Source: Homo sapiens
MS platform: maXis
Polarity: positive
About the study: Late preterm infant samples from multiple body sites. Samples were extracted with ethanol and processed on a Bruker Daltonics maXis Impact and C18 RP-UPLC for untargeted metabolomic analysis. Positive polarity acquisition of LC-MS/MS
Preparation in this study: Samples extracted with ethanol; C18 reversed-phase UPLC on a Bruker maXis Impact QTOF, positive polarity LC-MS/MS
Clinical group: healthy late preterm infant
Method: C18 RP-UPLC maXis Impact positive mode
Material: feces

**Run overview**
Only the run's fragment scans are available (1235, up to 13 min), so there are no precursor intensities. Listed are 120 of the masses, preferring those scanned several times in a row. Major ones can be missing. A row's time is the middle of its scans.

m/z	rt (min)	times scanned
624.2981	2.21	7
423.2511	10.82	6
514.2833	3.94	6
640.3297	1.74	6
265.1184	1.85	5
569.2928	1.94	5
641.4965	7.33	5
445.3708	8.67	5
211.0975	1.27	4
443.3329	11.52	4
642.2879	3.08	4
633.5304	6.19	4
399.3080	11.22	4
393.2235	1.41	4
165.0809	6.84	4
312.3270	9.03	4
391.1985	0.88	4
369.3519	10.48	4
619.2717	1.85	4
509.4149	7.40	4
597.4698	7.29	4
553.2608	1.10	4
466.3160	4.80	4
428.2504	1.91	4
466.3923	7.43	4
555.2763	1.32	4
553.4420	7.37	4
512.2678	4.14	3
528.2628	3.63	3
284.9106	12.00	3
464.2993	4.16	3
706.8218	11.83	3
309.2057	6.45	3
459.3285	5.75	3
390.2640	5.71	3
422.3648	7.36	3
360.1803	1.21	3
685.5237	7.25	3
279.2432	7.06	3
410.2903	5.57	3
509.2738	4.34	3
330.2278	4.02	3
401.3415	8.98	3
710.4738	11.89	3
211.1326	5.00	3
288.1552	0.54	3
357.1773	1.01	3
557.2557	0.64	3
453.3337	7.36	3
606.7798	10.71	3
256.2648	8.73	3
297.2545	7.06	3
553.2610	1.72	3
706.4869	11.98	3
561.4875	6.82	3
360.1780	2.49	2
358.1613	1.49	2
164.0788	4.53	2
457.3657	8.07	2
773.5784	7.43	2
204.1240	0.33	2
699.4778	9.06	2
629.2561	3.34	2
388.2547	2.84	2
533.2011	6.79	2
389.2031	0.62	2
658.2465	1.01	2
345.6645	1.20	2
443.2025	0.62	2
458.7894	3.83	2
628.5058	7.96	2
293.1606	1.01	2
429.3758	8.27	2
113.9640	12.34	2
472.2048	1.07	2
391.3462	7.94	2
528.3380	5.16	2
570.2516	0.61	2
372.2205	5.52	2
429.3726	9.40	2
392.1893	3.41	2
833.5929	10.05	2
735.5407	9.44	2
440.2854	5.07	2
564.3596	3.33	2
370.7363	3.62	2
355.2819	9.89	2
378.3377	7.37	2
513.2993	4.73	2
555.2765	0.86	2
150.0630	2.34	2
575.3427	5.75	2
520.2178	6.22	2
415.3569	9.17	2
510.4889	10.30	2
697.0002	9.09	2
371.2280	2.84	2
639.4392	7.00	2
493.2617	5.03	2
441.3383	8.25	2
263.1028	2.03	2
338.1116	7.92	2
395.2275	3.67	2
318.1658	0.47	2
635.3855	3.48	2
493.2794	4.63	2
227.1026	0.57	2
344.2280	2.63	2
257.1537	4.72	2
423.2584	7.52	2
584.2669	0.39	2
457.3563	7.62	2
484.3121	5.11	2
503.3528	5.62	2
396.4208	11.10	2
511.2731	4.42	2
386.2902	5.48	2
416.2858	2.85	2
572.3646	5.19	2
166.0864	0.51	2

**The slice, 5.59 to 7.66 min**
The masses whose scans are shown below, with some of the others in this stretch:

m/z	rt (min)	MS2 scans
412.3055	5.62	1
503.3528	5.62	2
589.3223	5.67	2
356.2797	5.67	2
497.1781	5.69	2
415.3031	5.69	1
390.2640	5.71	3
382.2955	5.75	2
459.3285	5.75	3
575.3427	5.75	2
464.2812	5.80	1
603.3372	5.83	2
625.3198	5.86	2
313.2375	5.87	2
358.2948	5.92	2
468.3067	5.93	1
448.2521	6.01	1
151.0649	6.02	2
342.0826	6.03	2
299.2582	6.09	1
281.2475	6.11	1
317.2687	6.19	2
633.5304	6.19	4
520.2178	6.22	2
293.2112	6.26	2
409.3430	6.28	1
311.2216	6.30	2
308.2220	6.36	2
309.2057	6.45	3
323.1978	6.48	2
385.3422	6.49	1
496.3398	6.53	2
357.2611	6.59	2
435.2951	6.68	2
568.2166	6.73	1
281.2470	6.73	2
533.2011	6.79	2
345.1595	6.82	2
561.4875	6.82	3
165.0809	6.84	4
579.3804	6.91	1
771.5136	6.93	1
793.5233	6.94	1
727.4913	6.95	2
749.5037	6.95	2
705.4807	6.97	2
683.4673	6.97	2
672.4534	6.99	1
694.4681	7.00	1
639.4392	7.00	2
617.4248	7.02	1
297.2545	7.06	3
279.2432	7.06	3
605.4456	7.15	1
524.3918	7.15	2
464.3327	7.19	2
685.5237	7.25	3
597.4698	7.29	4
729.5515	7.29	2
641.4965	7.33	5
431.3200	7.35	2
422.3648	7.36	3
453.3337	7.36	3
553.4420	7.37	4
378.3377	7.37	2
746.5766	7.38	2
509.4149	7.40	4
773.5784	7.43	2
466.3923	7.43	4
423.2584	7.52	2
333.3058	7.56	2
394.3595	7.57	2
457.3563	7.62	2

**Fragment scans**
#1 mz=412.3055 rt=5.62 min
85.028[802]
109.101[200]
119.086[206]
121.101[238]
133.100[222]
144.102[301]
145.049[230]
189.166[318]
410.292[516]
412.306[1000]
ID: acylcarnitine; CAR 16:2;O; C23H41NO5; [M+H]+.
Annotated peaks: 412.306 = precursor | 145.049 = C6H9O4+ | 144.102 = C7H14NO2+ | 121.101 = C9H13+ | 119.086 = C9H11+ | 109.101 = C8H13+ | 85.028 = C4H5O2+

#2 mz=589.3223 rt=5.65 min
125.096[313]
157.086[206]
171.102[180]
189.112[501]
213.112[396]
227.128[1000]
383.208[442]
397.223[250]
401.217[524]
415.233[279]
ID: Ion formula C29H49O12+; adduct and structure open. Estimated probability 0.99. Class: Glycerolipids.
Annotated peaks: 415.233 = C21H35O8+ | 401.217 = C20H33O8+ | 397.223 = C21H33O7+ | 383.208 = C20H31O7+ | 227.128 = C12H19O4+ | 213.112 = C11H17O4+ | 189.112 = C9H17O4+ | 171.102 = C9H15O3+ | 157.086 = C8H13O3+ | 125.096 = C8H13O+

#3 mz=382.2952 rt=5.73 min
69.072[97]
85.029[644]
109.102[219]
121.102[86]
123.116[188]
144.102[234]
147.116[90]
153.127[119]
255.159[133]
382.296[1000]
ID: Ion formula C22H40NO4+; adduct and structure open. Estimated probability 1.00.
Annotated peaks: 382.296 = precursor | 255.159 = C14H23O4+ | 147.116 = C11H15+ | 144.102 = C7H14NO2+ | 123.116 = C9H15+ | 121.102 = C9H13+ | 109.102 = C8H13+ | 85.029 = C4H5O2+

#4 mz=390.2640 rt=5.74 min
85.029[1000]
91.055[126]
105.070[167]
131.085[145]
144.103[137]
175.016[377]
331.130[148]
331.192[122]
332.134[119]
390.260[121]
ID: Ion C23H36NO4+, likely [M+H]+ of C23H35NO4; structure open. Estimated probability 0.72.
Annotated peaks: 390.260 = precursor | 144.103 = C7H14NO2+ | 131.085 = C10H11+ | 105.070 = C8H9+ | 91.055 = C7H7+ | 85.029 = C4H5O2+

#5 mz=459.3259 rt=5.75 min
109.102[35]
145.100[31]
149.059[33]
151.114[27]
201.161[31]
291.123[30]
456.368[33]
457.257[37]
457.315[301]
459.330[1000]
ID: No confident match or formula.

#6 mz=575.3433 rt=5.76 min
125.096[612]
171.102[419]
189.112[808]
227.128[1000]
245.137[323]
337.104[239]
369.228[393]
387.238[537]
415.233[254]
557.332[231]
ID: Ion formula probably C29H51O11+.
Annotated peaks: 557.332 = C29H49O10+ (H2O lost) | 415.233 = C21H35O8+ | 387.238 = C20H35O7+ | 369.228 = C20H33O6+ | 227.128 = C12H19O4+ | 189.112 = C9H17O4+ | 171.102 = C9H15O3+ | 125.096 = C8H13O+

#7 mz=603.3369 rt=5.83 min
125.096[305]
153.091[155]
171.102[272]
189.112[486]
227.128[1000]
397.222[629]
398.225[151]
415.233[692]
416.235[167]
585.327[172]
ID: Ion formula probably C30H51O12+.
Annotated peaks: 585.327 = C30H49O11+ (H2O lost) | 415.233 = C21H35O8+ | 397.222 = C21H33O7+ | 227.128 = C12H19O4+ | 189.112 = C9H17O4+ | 171.102 = C9H15O3+ | 153.091 = C9H13O2+ | 125.096 = C8H13O+

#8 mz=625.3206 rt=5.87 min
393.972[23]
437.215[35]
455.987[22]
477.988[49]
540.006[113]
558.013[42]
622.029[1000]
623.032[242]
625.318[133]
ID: Ion formula probably C30H50NaO12+. A better scan would help confirm this. Much of the strong signal is not assigned to this ion.

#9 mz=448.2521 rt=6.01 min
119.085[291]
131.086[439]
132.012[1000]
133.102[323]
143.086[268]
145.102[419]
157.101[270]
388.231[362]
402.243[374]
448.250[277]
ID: Precursor loses C2H4O2 to 388.231. By mass alone: 145.102 C11H13+, 143.086 C11H11+, 131.086 C10H11+, 119.085 C9H11+.

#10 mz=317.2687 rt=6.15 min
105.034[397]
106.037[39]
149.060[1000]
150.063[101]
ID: Ion C18H37O4+, likely [M+H]+ of C18H36O4; structure open.

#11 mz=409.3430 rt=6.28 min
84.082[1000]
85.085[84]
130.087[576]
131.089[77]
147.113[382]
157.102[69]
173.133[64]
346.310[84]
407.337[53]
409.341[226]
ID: Lipid FA 18:2 amide of lysine (C24H44N2O3, [M+H]+), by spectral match.
Annotated peaks: 346.310 = C23H40NO+ (CH5NO2 lost) | 147.113 = C6H15N2O2+ | 130.087 = C6H12NO2+ | 84.082 = C5H10N+

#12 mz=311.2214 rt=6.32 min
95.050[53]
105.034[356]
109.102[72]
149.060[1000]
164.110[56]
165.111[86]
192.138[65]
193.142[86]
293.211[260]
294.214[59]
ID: Ion C18H31O4+, likely [M+H]+ of C18H30O4; structure open. Estimated probability 0.87.
Annotated peaks: 293.211 = C18H29O3+ (H2O lost) | 149.060 = C9H9O2+ | 109.102 = C8H13+ | 105.034 = C7H5O+ | 95.050 = C6H7O+

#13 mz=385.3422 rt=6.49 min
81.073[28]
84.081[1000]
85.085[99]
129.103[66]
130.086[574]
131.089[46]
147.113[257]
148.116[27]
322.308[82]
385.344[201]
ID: C22H44N2O3, seen as [M+H]+. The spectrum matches Lys-C16:0, CCCCCCCCCCCCCCCC(=O)NC(CCCCN)C(=O)O (MSI level 2). Chain isomers are possible.
Annotated peaks: 385.344 = precursor | 147.113 = C6H15N2O2+ | 130.086 = C6H12NO2+ | 84.081 = C5H10N+

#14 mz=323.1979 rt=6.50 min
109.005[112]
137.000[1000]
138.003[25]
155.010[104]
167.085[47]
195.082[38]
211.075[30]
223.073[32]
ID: [M+H]+ of C15H31O5P, probably butyl 3-dibutoxyphosphorylpropanoate, CCCCOC(=O)CCP(=O)(OCCCC)OCCCC. Estimated probability 0.71.
Candidates for C15H31O5P [M+H]+, with the chance of each: butyl 3-dibutoxyphosphorylpropanoate, CCCCOC(=O)CCP(=O)(OCCCC)OCCCC 0.71 | something else 0.29
Annotated peaks: 155.010 = C3H8O5P+ | 137.000 = C3H6O4P+ | 109.005 = C2H6O3P+

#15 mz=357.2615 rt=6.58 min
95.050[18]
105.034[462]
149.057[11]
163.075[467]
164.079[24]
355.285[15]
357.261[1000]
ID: Ranked ion formulas (unconfirmed): C18H38NaO5+ 0.24.

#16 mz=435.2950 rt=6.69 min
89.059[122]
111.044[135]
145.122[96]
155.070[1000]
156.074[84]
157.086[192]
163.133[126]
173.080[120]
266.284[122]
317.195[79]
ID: [M+H]+ of C22H42O8, probably Bis[2-(2-butoxyethoxy)ethyl] hexandioate, CCCCOCCOCCOC(=O)CCCCC(=O)OCCOCCOCCCC. Estimated probability 0.74.
Candidates for C22H42O8 [M+H]+, with the chance of each: Bis[2-(2-butoxyethoxy)ethyl] hexandioate, CCCCOCCOCCOC(=O)CCCCC(=O)OCCOCCOCCCC 0.74 | bis[2-[2-(2-methylpropoxy)ethoxy]ethyl] hexanedioate, CC(C)COCCOCCOC(=O)CCCCC(=O)OCCOCCOCC(C)C 0.05 | something else 0.21
Annotated peaks: 173.080 = C8H13O4+ | 163.133 = C8H19O3+ (piece *OCCOCCOCCCC) | 157.086 = C8H13O3+ | 155.070 = C8H11O3+ | 145.122 = C8H17O2+ (piece *CCOCCOCCCC) | 111.044 = C6H7O2+ | 89.059 = C4H9O2+

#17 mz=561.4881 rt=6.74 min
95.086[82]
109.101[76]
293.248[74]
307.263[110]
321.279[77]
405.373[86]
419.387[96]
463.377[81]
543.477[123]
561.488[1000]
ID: Ion formula probably C36H65O4+. Estimated probability 0.76.
Annotated peaks: 561.488 = precursor | 543.477 = C36H63O3+ (H2O lost) | 405.373 = C27H49O2+ | 321.279 = C21H37O2+ | 307.263 = C20H35O2+ | 293.248 = C19H33O2+ | 109.101 = C8H13+ | 95.086 = C7H11+

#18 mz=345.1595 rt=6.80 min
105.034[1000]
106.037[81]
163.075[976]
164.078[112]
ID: Ranked ion formulas (unconfirmed): C14H25N4O4S+ 0.15.

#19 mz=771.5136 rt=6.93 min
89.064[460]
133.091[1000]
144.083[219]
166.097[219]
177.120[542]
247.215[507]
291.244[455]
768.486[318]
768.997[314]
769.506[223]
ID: By mass alone: 166.097 C8H12N3O+.

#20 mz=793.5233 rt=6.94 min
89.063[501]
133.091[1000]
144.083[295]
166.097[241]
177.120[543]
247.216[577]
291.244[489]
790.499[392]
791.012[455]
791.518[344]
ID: By mass alone: 166.097 C8H12N3O+.

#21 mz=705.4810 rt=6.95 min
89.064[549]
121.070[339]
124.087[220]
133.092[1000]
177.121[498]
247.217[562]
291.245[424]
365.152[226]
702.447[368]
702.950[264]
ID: By mass alone: 124.087 C6H10N3+.

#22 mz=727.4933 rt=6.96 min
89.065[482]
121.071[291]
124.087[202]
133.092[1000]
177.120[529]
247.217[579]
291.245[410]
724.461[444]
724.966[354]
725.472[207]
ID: By mass alone: 124.087 C6H10N3+.

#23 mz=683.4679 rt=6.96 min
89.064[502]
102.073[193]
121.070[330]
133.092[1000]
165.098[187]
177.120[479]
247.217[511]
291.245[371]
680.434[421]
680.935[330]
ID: Not annotated.

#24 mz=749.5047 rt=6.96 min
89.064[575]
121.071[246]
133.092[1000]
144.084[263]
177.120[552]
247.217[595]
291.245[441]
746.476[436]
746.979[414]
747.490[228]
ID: No annotation.

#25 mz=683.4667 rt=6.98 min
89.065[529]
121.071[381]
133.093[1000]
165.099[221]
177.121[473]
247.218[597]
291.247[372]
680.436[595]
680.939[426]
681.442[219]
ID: No confident match or formula.

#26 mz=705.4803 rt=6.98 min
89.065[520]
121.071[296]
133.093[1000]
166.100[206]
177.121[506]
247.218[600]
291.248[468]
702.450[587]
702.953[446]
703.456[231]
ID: Not annotated.

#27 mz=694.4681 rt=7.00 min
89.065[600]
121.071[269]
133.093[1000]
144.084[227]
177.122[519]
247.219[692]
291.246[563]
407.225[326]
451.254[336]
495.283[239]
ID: No annotation.

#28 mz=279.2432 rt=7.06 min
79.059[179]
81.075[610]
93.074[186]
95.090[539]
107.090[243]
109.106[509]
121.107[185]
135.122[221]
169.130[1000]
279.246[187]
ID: Unknown.

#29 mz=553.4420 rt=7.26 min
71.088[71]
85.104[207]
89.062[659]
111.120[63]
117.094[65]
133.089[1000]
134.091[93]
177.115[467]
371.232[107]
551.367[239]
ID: Ion formula probably C28H61N2O8+. Another ion of the same compound would help confirm this. Estimated probability 0.68.
Annotated peaks: 177.115 = C11H15NO+•

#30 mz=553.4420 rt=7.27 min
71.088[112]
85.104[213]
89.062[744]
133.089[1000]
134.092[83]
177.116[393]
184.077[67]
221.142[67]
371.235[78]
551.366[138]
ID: Ion formula probably C28H61N2O8+. Another ion of the same compound would help confirm this.

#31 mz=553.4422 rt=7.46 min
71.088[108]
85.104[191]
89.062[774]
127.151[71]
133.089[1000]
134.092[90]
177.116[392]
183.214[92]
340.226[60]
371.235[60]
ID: Ion formula probably C28H61N2O8+. Another ion of the same compound would help confirm this. Estimated probability 0.65.
Annotated peaks: 177.116 = C11H15NO+•

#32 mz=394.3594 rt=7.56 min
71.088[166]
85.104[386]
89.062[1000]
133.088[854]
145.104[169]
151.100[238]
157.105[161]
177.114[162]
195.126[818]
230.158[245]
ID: No confident match or formula.

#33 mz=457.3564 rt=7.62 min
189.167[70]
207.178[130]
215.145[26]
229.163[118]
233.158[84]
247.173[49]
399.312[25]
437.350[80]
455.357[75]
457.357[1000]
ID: Precursor loses HF to 437.350.

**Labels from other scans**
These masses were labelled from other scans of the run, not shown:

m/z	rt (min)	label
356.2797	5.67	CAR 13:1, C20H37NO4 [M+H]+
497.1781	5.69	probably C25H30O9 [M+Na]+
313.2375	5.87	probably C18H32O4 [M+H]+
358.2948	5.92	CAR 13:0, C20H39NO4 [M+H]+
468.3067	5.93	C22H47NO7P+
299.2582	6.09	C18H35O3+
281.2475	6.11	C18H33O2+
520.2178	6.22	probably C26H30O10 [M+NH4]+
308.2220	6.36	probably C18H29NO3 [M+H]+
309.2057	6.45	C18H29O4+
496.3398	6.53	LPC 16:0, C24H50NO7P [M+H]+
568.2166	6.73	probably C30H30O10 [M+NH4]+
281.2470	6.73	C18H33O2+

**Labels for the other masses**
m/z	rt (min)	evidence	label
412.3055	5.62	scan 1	CAR 16:2;O, C23H41NO5 [M+H]+
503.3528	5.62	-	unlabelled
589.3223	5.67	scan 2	C29H49O12+
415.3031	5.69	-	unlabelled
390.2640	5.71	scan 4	probably C23H35NO4 [M+H]+
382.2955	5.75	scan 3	C22H40NO4+
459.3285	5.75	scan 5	unlabelled
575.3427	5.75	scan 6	tentatively C29H51O11+
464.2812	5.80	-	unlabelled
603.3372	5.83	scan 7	tentatively C30H51O12+
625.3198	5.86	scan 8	tentatively C30H50NaO12+ (the spectrum may be mixed)
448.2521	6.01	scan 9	unlabelled
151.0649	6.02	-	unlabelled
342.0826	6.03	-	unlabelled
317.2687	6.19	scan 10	probably C18H36O4 [M+H]+
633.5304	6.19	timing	probably [2M+H]+ of the molecule that gives 317.2687 (C18H36O4)
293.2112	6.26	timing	probably [M+H-H2O]+ of the molecule that gives 311.2216 (C18H30O4)
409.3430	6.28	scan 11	putatively FA 18:2 amide of lysine, C24H44N2O3 [M+H]+
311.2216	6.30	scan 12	probably C18H30O4 [M+H]+
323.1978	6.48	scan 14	likely butyl 3-dibutoxyphosphorylpropanoate, C15H31O5P [M+H]+, usually a lab contaminant
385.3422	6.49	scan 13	putatively Lys-C16:0 or an isomer, C22H44N2O3 [M+H]+
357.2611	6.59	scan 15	unlabelled
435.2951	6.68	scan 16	likely Bis[2-(2-butoxyethoxy)ethyl] hexandioate, C22H42O8 [M+H]+, usually a lab contaminant
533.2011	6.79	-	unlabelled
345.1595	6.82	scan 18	unlabelled
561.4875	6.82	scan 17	tentatively C36H65O4+
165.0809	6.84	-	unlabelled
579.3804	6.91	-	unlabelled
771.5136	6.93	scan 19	unlabelled
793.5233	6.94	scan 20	unlabelled
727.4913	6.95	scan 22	unlabelled
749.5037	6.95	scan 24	unlabelled
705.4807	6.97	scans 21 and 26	unlabelled
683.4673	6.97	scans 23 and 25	unlabelled
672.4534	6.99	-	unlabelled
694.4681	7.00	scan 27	unlabelled
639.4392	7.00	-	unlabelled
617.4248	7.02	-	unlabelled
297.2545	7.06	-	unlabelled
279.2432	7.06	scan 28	unlabelled
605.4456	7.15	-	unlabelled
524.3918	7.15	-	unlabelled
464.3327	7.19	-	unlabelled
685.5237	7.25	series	probably an ethoxylated polymer, one of a series with steps of C2H4O
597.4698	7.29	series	probably an ethoxylated polymer, one of a series with steps of C2H4O
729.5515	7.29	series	probably an ethoxylated polymer, one of a series with steps of C2H4O
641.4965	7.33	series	probably an ethoxylated polymer, one of a series with steps of C2H4O
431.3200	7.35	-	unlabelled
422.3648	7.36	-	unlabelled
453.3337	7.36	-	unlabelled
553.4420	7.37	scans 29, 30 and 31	tentatively C28H61N2O8+
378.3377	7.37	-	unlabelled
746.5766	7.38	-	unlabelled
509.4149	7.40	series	probably an ethoxylated polymer, one of a series with steps of C2H4O
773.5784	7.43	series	probably an ethoxylated polymer, one of a series with steps of C2H4O
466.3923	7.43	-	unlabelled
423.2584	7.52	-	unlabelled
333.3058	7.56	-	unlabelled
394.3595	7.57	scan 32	unlabelled
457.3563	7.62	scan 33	unlabelled

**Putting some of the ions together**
- At 6.19 min, 2 masses probably come from one molecule, C18H36O4: 317.2687 [M+H]+ and 633.5304 [2M+H]+.
- At 6.30 min, 2 masses probably come from one molecule, C18H30O4: 311.2216 [M+H]+ and 293.2112 [M+H-H2O]+.